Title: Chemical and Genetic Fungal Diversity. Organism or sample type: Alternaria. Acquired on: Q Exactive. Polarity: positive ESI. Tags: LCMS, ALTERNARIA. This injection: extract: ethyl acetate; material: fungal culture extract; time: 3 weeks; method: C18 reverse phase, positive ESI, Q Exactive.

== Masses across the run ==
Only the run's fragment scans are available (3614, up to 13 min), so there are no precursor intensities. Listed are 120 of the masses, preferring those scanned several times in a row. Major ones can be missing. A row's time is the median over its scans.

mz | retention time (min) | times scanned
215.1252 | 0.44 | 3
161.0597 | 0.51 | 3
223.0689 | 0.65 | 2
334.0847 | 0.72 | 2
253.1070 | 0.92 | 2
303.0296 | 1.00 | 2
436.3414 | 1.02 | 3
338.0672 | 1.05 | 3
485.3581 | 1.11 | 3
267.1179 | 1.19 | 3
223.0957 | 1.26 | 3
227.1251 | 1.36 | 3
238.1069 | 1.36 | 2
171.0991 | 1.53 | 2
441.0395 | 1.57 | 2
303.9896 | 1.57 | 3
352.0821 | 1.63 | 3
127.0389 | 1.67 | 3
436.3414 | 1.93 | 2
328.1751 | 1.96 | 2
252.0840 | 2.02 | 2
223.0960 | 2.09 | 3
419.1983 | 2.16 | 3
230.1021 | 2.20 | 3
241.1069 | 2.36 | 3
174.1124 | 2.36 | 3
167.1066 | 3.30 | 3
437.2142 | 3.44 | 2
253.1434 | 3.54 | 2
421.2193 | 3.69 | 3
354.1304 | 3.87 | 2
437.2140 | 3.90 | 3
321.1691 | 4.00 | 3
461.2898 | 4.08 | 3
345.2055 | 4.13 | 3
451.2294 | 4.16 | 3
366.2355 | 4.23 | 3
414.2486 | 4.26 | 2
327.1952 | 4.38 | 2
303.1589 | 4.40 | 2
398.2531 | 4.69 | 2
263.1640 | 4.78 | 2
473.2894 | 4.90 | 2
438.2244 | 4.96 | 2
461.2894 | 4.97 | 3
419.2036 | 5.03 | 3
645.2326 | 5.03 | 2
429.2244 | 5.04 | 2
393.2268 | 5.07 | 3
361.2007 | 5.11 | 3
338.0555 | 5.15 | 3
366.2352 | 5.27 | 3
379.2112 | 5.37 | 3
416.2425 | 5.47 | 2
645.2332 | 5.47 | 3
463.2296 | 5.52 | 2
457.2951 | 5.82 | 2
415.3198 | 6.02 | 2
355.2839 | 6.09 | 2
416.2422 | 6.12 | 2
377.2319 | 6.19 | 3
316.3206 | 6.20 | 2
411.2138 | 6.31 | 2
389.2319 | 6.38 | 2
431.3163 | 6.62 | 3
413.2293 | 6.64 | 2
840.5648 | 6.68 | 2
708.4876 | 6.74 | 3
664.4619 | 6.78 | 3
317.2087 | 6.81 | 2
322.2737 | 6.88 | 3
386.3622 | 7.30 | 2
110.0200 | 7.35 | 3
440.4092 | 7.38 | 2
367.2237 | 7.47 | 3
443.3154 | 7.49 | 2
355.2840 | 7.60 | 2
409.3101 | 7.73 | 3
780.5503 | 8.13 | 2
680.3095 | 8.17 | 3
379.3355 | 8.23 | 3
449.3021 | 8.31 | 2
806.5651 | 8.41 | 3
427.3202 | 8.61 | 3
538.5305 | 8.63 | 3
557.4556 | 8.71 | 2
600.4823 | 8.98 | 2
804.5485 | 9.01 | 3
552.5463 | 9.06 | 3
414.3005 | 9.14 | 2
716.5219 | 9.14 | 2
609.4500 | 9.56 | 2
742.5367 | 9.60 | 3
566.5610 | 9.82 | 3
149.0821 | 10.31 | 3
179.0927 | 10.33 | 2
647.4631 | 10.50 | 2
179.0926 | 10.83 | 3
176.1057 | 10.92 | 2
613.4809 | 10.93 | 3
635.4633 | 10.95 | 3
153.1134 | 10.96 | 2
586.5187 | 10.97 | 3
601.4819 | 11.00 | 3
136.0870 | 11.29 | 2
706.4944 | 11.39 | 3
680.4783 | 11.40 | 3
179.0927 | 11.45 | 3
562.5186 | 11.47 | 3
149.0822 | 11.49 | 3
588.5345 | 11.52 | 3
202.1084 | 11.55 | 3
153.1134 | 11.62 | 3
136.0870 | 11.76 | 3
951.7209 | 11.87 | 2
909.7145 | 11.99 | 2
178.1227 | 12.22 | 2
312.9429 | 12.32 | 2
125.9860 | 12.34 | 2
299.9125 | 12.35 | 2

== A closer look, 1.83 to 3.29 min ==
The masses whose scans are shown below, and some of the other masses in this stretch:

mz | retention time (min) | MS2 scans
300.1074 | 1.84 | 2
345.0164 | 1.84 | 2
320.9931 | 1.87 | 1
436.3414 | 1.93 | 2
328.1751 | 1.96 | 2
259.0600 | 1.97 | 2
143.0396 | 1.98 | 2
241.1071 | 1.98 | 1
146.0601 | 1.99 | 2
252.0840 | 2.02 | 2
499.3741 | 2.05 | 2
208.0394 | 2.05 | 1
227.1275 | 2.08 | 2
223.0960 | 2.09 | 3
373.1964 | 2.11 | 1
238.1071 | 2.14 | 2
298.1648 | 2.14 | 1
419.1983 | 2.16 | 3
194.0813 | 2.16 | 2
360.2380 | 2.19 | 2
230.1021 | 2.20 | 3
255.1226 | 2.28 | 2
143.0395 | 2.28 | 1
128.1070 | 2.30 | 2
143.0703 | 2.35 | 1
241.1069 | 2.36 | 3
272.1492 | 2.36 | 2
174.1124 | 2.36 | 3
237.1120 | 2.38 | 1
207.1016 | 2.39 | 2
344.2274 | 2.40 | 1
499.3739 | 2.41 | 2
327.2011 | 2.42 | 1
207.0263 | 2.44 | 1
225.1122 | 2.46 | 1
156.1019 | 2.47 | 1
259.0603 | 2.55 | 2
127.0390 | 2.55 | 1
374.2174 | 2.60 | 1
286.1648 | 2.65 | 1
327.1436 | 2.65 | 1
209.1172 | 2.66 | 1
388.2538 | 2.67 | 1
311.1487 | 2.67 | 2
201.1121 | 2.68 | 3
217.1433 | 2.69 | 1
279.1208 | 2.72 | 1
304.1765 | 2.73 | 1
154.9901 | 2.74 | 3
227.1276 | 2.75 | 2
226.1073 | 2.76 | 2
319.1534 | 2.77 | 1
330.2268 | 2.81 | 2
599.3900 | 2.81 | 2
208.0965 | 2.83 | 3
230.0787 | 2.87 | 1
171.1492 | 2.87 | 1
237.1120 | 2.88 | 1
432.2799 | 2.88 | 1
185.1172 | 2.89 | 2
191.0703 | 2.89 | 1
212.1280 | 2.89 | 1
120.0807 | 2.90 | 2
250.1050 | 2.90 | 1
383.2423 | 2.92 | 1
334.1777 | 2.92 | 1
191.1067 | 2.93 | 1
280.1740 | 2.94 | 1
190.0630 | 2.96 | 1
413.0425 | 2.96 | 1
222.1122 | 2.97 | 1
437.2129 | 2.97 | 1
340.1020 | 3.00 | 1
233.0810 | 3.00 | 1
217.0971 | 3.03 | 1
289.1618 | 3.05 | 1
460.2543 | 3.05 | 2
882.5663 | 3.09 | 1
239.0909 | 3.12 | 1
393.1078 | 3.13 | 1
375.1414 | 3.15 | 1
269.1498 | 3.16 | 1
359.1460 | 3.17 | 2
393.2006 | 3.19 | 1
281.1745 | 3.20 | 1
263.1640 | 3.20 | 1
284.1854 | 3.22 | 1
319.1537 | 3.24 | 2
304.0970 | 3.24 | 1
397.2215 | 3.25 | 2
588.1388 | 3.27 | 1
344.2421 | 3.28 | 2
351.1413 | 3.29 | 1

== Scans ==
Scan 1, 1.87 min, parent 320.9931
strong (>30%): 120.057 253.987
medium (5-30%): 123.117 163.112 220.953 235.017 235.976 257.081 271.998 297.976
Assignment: Probably not a sample metabolite as such: iron adduct ion, FeC9H14N2O5Cl+.

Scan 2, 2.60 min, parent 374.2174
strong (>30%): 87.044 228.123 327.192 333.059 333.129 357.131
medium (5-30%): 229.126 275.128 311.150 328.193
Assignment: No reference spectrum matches. Formula: undetermined. Low-mass fragments fit 87.044 C4H7O2+.

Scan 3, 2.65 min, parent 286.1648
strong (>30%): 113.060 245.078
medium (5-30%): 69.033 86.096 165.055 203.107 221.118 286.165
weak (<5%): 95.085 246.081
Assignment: Ion formula probably C14H24NO5+.
Peak assignments:
286.165 precursor
221.118 C13H17O3+
203.107 C13H15O2+
113.060 C6H9O2+ (loss of C8H15NO3)
95.085 C7H11+ (loss of C7H13NO5)
86.096 C5H12N+
69.033 C4H5O+

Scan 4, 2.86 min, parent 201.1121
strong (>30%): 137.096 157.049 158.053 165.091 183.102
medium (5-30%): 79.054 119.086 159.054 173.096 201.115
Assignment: Likely formula C10H16O4 ([M+H]+, ion C10H17O4+).
Peak assignments:
183.102 C10H15O3+ (loss of H2O)
165.091 C10H13O2+ (loss of 2 H2O)
157.049 C7H9O4+ (loss of C3H8)
137.096 C9H13O+ (loss of CH2O2 + H2O)
119.086 C9H11+
79.054 C6H7+ (loss of C4H10O4)

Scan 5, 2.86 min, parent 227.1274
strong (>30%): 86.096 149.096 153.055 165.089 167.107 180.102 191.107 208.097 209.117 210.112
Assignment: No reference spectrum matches. Formula: undetermined. Neutral losses: H2O to 209.117, 2 H2O to 191.107, C2H4O2 to 167.107. Low-mass fragments fit 167.107 C10H15O2+, 153.055 C8H9O3+, 149.096 C10H13O+, 86.096 C5H12N+. Often a marker: 86.096 (leucine or isoleucine immonium); isomers are possible.

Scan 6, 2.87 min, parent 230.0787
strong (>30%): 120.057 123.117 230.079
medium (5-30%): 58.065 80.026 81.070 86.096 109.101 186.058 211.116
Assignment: Ion formula probably C11H13NNaO3+. Another ion of the same compound would help confirm this.
Peak assignments:
230.079 precursor
120.057 C8H8O+•
109.101 C8H13+ (loss of C3NNaO3)
81.070 C6H9+ (loss of C5H4NNaO3)
80.026 C5H4O+•
58.065 C3H8N+ (loss of C8H5NaO3)

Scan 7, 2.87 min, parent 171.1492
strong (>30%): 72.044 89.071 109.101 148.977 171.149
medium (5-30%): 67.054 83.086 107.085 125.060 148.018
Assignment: Ion formula probably C9H19N2O+.
Peak assignments:
171.149 precursor
109.101 C8H13+ (loss of CH6N2O)
107.085 C8H11+
89.071 C3H9N2O+ (loss of C6H10)
83.086 C6H11+ (loss of C3H8N2O)
72.044 C3H6NO+ (loss of C6H13N)
67.054 C5H7+ (loss of C4H12N2O)

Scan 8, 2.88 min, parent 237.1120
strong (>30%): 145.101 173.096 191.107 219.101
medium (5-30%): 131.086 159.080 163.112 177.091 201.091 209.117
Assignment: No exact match. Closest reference: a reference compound, CC(C(=O)O)=C1CCC2(C)CCC(=O)C(C)C2C1=O ([M+H]+ 265.1434), shifted by -28.0313 (-C2H4). Likely C13H16O4, observed as [M+H]+. The scaffold is a hypothesis.
Peak assignments:
219.101 C13H15O3+ (loss of H2O)
209.117 C12H17O3+ (loss of CO)
201.091 C13H13O2+ (loss of 2 H2O)
191.107 C12H15O2+ (loss of CH2O2)
177.091 C11H13O2+ (loss of C2H4O2)
173.096 C12H13O+ (loss of CH2O2 + H2O)
163.112 C11H15O+ (loss of C2H2O3)
159.080 C11H11O+ (loss of C2H6O3)
145.101 C11H13+ (loss of C2H4O4)
131.086 C10H11+ (loss of C3H6O4)

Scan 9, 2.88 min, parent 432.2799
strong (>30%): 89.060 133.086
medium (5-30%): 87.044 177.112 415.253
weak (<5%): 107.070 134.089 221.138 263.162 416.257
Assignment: [M+NH4]+ of C18H38O10, probably Nonaethylene glycol, OCCOCCOCCOCCOCCOCCOCCOCCOCCO.
Chance of each structure for C18H38O10 [M+NH4]+:
0.88 Nonaethylene glycol, OCCOCCOCCOCCOCCOCCOCCOCCOCCO
0.12 other
Peak assignments:
415.253 C18H39O10+ (loss of NH3)
177.112 C8H17O4+ (piece *CCOCCOCCOCCO)
133.086 C6H13O3+ (piece *CCOCCOCCO)
89.060 C4H9O2+ (piece *CCOCCO)
87.044 C4H7O2+

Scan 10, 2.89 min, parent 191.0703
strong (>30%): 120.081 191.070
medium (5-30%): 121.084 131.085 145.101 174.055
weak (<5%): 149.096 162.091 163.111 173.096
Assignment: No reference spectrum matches. Formula: undetermined. Low-mass fragments fit 131.085 C10H11+.

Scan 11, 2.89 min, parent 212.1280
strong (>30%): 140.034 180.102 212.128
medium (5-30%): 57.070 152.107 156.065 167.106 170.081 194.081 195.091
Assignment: Likely formula C11H17NO3 ([M+H]+, ion C11H18NO3+).
Peak assignments:
212.128 precursor
180.102 C10H14NO2+ (loss of CH4O)
170.081 C8H12NO3+ (loss of C3H6)
167.106 C10H15O2+ (loss of CH3NO)
156.065 C7H10NO3+ (loss of C4H8)
152.107 C9H14NO+ (loss of C2H4O2)
140.034 C6H6NO3+ (loss of C5H12)
57.070 C4H9+ (loss of C7H9NO3)

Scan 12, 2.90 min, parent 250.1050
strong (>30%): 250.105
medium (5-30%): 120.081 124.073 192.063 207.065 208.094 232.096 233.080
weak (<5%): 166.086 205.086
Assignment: Likely formula C11H17NO4 ([M+Na]+, ion C11H17NNaO4+).
Peak assignments:
250.105 precursor
208.094 C9H15NNaO3+ (loss of C2H2O)
192.063 C8H11NNaO3+ (loss of C3H6O)
166.086 C9H12NO2+ (loss of C2H5NaO2)
124.073 C5H11NNaO+ (loss of C6H6O3)
120.081 C8H10N+ (loss of C3H7NaO4)

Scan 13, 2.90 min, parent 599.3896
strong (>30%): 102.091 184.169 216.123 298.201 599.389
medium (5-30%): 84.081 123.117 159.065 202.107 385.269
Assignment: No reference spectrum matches. Ranked ion formulas (unconfirmed): C31H55N2O9+, score 0.67. If C31H55N2O9+: peaks explained: 385.269 C20H37N2O5+, 298.201 C16H28NO4+, 216.123 C10H18NO4+, 202.107 C9H16NO4+, 184.169 C11H22NO+, 159.065 C7H11O4+, 123.117 C9H15+, 102.091 C5H12NO+, 84.081 C5H10N+.

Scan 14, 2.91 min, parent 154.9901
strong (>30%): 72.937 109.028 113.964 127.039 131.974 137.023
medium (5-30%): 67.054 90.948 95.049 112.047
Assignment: Probably not a sample metabolite as such: iron adduct ion, FeC4H7N2O+.

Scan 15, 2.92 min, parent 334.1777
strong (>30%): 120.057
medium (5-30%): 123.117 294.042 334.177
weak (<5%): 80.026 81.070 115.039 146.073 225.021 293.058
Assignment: Likely formula C16H28ClNO4 ([M+H]+, ion C16H29ClNO4+).
Chance of each structure for C16H28ClNO4 [M+H]+:
0.14 CC1(C)CC(OC(=O)CCCC(=O)O)CC(C)(C)N1CCCl (in silico)
0.86 other
Peak assignments:
334.177 precursor
123.117 C9H15+
120.057 C5H11ClN+
81.070 C6H9+

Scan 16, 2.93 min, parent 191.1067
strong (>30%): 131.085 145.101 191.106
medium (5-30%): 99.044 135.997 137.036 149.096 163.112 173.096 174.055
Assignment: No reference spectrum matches. Ranked ion formulas (unconfirmed): C12H15O2+, score 0.89. If C12H15O2+: fragments: 173.096 C12H13O+, 163.112 C11H15O+, 149.096 C10H13O+, 145.101 C11H13+, 131.085 C10H11+, 99.044 C5H7O2+. Neutral losses: CO to 163.112, C2H2O to 149.096, CH2O2 to 145.101, C2H4O2 to 131.085.

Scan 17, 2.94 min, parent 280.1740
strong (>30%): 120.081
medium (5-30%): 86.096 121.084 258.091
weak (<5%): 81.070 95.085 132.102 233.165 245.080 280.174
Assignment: Ion formula probably C15H23N2O3+. What was isolated is the M+1 isotope of that ion.

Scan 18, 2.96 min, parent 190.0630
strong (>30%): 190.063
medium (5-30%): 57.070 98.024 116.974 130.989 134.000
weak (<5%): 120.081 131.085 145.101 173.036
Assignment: Likely formula C8H12ClNO2 ([M+H]+, ion C8H13ClNO2+).
Peak assignments:
190.063 precursor
173.036 C8H10ClO2+ (loss of NH3)
134.000 C4H5ClNO2+ (loss of C4H8)
130.989 C5H4ClO2+ (loss of C3H9N)
120.081 C8H10N+
116.974 C4H2ClO2+ (loss of C4H11N)
98.024 C4H4NO2+ (loss of C4H9Cl)
57.070 C4H9+ (loss of C4H4ClNO2)

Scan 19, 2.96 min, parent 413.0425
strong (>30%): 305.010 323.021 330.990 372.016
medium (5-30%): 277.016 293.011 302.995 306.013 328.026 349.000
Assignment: Probably not a sample metabolite as such: iron adduct ion, FeC18H17N2O6+.

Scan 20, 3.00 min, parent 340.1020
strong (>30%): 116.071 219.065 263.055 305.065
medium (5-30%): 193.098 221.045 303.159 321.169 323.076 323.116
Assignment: The ion is C15H18NO8+. This scan alone may not settle the call.
Peak assignments:
323.076 C15H15O8+ (loss of NH3)
305.065 C15H13O7+ (loss of H2O + NH3)
263.055 C13H11O6+ (loss of C2H7NO2)
221.045 C11H9O5+ (loss of C4H9NO3)
219.065 C12H11O4+ (loss of C3H7NO4)

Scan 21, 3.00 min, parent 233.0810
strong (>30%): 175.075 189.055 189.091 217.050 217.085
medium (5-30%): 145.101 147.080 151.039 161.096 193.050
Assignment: Ion formula probably C13H13O4+.
Peak assignments:
217.050 C12H9O4+ (loss of CH4)
193.050 C10H9O4+ (loss of C3H4)
189.091 C12H13O2+ (loss of CO2)
189.055 C11H9O3+ (loss of C2H4O)
175.075 C11H11O2+ (loss of C2H2O2)
161.096 C11H13O+ (loss of C2O3)
151.039 C8H7O3+ (loss of C5H6O)
147.080 C10H11O+ (loss of C3H2O3)
145.101 C11H13+ (loss of C2O4)

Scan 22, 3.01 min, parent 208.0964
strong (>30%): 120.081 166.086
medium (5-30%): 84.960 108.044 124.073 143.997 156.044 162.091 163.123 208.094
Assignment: [M+H]+ of C11H13NO3, probably N-acetylphenylalanine, CC(=O)NC(Cc1ccccc1)C(=O)O. Class: Carboxylic acids and derivatives.
Chance of each structure for C11H13NO3 [M+H]+:
0.88 N-acetylphenylalanine, CC(=O)NC(Cc1ccccc1)C(=O)O
0.12 other
Peak assignments:
208.094 precursor
166.086 C9H12NO2+ (loss of C2H2O)
162.091 C10H12NO+ (loss of CH2O2)
156.044 C10H6NO+
120.081 C8H10N+ phenylalanine immonium
108.044 C6H6NO+ (loss of C5H8O2)

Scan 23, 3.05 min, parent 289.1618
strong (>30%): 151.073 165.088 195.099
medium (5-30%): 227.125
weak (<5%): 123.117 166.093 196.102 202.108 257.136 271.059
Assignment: The ion is C10H21N6O4+.
Peak assignments:
257.136 C9H17N6O3+ (loss of CH4O)
227.125 C8H15N6O2+ (loss of C2H6O2)
195.099 C7H11N6O+

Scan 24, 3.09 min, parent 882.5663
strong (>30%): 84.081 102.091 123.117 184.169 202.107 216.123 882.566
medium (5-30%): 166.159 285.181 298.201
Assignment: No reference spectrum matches. Formula: undetermined. Low-mass fragments fit 166.159 C11H20N+, 123.117 C9H15+, 102.091 C5H12NO+, 84.081 C5H10N+. Often a marker: 84.081 (lysine or pipecolate immonium); isomers are possible.

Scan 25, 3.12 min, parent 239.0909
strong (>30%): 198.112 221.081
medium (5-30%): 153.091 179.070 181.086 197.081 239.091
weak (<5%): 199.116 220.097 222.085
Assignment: Likely formula C12H14O5 ([M+H]+, ion C12H15O5+). Much of the strong signal is not assigned to this ion.

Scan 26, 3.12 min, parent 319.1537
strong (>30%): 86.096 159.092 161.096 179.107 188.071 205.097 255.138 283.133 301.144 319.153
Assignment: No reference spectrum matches. Formula: undetermined. Neutral losses: H2O to 301.144, 2 H2O to 283.133, CH2O2 + H2O to 255.138. Low-mass fragments fit 159.092 C10H11N2+, 86.096 C5H12N+. Often a marker: 159.092 (tryptophan immonium), 86.096 (leucine or isoleucine immonium); isomers are possible.

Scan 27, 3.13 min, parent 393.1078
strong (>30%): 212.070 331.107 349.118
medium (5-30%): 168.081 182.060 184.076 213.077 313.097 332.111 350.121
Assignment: Ion formula probably C21H17N2O6+.
Peak assignments:
349.118 C20H17N2O4+ (loss of CO2)
331.107 C20H15N2O3+ (loss of CH2O3)
313.097 C20H13N2O2+ (loss of CH4O4)
212.070 C13H10NO2+ (loss of C8H7NO4)
184.076 C12H10NO+
182.060 C12H8NO+
168.081 C12H10N+

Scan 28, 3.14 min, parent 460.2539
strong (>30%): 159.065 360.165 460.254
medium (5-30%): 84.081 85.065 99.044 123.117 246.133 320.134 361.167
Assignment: Likely formula C22H37NO9 ([M+H]+, ion C22H38NO9+).
Chance of each structure for C22H37NO9 [M+H]+:
0.18 COC(=O)CCC(=O)OCCOC(=O)CCC(=O)OCCN1C(C)(C)CC(O)CC1(C)C (in silico)
0.82 other
Peak assignments:
460.254 precursor
360.165 C16H26NO8+ (loss of C6H12O)
320.134 C13H22NO8+ (loss of C9H16O)
246.133 C11H20NO5+
159.065 C7H11O4+
123.117 C9H15+
99.044 C5H7O2+
85.065 C5H9O+
84.081 C5H10N+

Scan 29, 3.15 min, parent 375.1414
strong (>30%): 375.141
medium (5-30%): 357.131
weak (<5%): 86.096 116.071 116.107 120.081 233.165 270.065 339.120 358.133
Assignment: Likely formula C18H24O7 ([M+Na]+, ion C18H24NaO7+). Another ion of the same compound would help confirm this.
Peak assignments:
375.141 precursor
357.131 C18H22NaO6+ (loss of H2O)

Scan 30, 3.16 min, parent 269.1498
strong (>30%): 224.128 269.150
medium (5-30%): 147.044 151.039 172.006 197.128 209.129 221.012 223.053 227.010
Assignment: Likely formula C13H20N2O4 ([M+H]+, ion C13H21N2O4+). This scan alone may not settle the call.
Peak assignments:
269.150 precursor
224.128 C12H18NO3+ (loss of CH3NO)
209.129 C11H17N2O2+ (loss of C2H4O2)
197.128 C10H17N2O2+ (loss of C3H4O2)
151.039 C8H7O3+ (loss of C5H14N2O)
147.044 C9H7O2+

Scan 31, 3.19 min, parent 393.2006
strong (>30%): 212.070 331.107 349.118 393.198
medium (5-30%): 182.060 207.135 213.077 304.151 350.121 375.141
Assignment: Ion formula probably C18H30N2NaO6+. This scan alone may not settle the call.

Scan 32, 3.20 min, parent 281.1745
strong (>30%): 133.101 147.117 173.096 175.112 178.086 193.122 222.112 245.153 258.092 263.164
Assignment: Likely formula C16H24O4 ([M+H]+, ion C16H25O4+).
Chance of each structure for C16H24O4 [M+H]+:
0.12 CC1CCCC=CC2CC(O)CC2C(O)C=CC(=O)O1
0.88 other
Peak assignments:
263.164 C16H23O3+ (loss of H2O)
245.153 C16H21O2+ (loss of 2 H2O)
193.122 C12H17O2+ (loss of C4H8O2)
175.112 C12H15O+ (loss of C4H10O3)
147.117 C11H15+ (loss of C5H10O4)
133.101 C10H13+ (loss of C6H12O4)

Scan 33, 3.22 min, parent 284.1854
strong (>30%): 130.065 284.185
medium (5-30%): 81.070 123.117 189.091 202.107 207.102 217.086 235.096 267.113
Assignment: Ion formula probably C15H26NO4+.
Peak assignments:
284.185 precursor
207.102 C12H15O3+
202.107 C9H16NO4+ (loss of C6H10)
189.091 C12H13O2+
123.117 C9H15+ (loss of C6H11NO4)
81.070 C6H9+

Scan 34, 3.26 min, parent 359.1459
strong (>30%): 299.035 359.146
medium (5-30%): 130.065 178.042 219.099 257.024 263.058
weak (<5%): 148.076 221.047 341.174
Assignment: Likely formula C18H24O6 ([M+Na]+, ion C18H24NaO6+).

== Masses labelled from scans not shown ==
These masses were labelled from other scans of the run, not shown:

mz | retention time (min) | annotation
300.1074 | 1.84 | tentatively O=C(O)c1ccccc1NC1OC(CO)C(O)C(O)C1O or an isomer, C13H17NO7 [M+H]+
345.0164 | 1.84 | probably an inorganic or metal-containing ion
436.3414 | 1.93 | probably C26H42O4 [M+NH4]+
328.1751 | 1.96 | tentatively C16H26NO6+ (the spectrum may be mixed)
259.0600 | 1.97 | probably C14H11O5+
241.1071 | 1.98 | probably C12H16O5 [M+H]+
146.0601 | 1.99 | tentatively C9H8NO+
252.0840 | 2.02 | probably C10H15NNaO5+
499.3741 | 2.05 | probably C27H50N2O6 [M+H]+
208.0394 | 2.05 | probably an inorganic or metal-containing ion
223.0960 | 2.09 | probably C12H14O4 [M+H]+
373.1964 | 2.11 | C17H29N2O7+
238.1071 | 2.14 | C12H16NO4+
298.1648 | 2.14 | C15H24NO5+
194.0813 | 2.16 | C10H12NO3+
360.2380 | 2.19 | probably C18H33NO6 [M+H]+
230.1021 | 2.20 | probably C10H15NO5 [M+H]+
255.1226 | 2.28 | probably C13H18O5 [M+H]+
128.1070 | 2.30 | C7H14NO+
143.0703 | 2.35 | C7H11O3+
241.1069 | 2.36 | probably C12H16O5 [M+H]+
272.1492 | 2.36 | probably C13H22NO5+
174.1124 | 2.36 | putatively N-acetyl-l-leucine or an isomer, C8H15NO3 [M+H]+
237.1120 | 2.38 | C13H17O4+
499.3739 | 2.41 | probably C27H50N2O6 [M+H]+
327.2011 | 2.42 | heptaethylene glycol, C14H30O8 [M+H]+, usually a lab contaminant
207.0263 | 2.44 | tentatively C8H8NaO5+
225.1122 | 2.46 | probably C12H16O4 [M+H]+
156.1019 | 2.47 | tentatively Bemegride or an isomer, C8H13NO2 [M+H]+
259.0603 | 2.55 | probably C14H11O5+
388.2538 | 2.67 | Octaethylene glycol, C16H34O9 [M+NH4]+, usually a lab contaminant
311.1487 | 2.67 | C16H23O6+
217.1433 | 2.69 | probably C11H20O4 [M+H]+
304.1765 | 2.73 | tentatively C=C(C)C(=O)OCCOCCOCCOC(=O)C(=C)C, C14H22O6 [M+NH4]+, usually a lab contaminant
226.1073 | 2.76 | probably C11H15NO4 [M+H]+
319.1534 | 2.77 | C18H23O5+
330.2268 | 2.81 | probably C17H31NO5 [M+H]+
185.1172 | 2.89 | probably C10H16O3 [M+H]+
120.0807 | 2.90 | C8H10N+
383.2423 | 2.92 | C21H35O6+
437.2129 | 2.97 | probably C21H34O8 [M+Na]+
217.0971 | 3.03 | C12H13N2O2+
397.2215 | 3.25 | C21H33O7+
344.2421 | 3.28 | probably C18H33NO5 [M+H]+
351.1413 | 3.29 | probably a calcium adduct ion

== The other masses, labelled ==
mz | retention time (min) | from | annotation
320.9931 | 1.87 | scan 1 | probably an iron adduct ion
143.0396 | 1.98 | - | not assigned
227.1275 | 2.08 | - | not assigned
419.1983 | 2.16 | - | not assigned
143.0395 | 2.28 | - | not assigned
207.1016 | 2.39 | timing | probably [M+H-H2O]+ of the molecule that gives 225.1122 (C12H16O4)
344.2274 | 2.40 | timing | probably [M+NH4]+ of the molecule that gives 327.2011 (heptaethylene glycol), usually a lab contaminant
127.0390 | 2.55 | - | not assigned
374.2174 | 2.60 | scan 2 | not assigned
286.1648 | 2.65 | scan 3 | tentatively C14H24NO5+
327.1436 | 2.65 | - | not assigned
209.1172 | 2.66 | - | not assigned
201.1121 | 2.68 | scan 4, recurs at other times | probably C10H16O4 [M+H]+ (perhaps background, or a peak's tail)
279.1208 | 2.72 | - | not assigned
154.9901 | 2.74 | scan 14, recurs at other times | probably an iron adduct ion (perhaps background, or a peak's tail)
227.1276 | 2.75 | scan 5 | not assigned
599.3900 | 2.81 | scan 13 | not assigned
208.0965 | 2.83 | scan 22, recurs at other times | likely N-acetylphenylalanine, C11H13NO3 [M+H]+ (perhaps background, or a peak's tail)
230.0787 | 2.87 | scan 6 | tentatively C11H13NNaO3+
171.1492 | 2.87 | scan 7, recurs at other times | tentatively C9H19N2O+ (perhaps background, or a peak's tail)
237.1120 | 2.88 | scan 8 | probably C13H16O4 [M+H]+
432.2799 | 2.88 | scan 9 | likely Nonaethylene glycol, C18H38O10 [M+NH4]+, usually a lab contaminant
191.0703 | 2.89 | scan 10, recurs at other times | not assigned (perhaps background, or a peak's tail)
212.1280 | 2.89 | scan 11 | probably C11H17NO3 [M+H]+
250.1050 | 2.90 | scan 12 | probably C11H17NO4 [M+Na]+
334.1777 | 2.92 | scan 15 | probably C16H28ClNO4 [M+H]+
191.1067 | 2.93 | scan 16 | not assigned
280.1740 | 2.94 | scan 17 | perhaps an isotope peak of C15H23N2O3+
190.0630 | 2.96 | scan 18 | probably C8H12ClNO2 [M+H]+
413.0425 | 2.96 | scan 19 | probably an iron adduct ion
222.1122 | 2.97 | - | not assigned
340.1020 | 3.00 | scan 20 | probably C15H18NO8+
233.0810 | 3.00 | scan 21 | tentatively C13H13O4+
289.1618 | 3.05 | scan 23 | C10H21N6O4+
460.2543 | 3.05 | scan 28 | probably C22H37NO9 [M+H]+
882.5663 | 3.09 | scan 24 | not assigned
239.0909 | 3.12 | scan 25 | probably C12H14O5 [M+H]+ (the spectrum may be mixed)
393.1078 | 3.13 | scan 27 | tentatively C21H17N2O6+
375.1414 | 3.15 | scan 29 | probably C18H24O7 [M+Na]+
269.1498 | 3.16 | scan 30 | probably C13H20N2O4 [M+H]+
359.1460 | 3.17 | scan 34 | probably C18H24O6 [M+Na]+
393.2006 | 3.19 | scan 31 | tentatively C18H30N2NaO6+
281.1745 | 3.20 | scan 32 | probably C16H24O4 [M+H]+
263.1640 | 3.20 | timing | probably [M+H-H2O]+ of the molecule that gives 281.1745 (C16H24O4)
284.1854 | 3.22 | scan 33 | tentatively C15H26NO4+
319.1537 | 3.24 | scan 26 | not assigned
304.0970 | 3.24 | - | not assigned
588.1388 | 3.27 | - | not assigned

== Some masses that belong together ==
- At 2.42 min, 2 masses probably come from one molecule, heptaethylene glycol (C14H30O8), usually a lab contaminant: 327.2011 [M+H]+ and 344.2274 [M+NH4]+.
- At 2.46 min, 2 masses probably come from one molecule, C12H16O4: 225.1122 [M+H]+ and 207.1016 [M+H-H2O]+.
- At 3.20 min, 2 masses probably come from one molecule, C16H24O4: 281.1745 [M+H]+ and 263.1640 [M+H-H2O]+.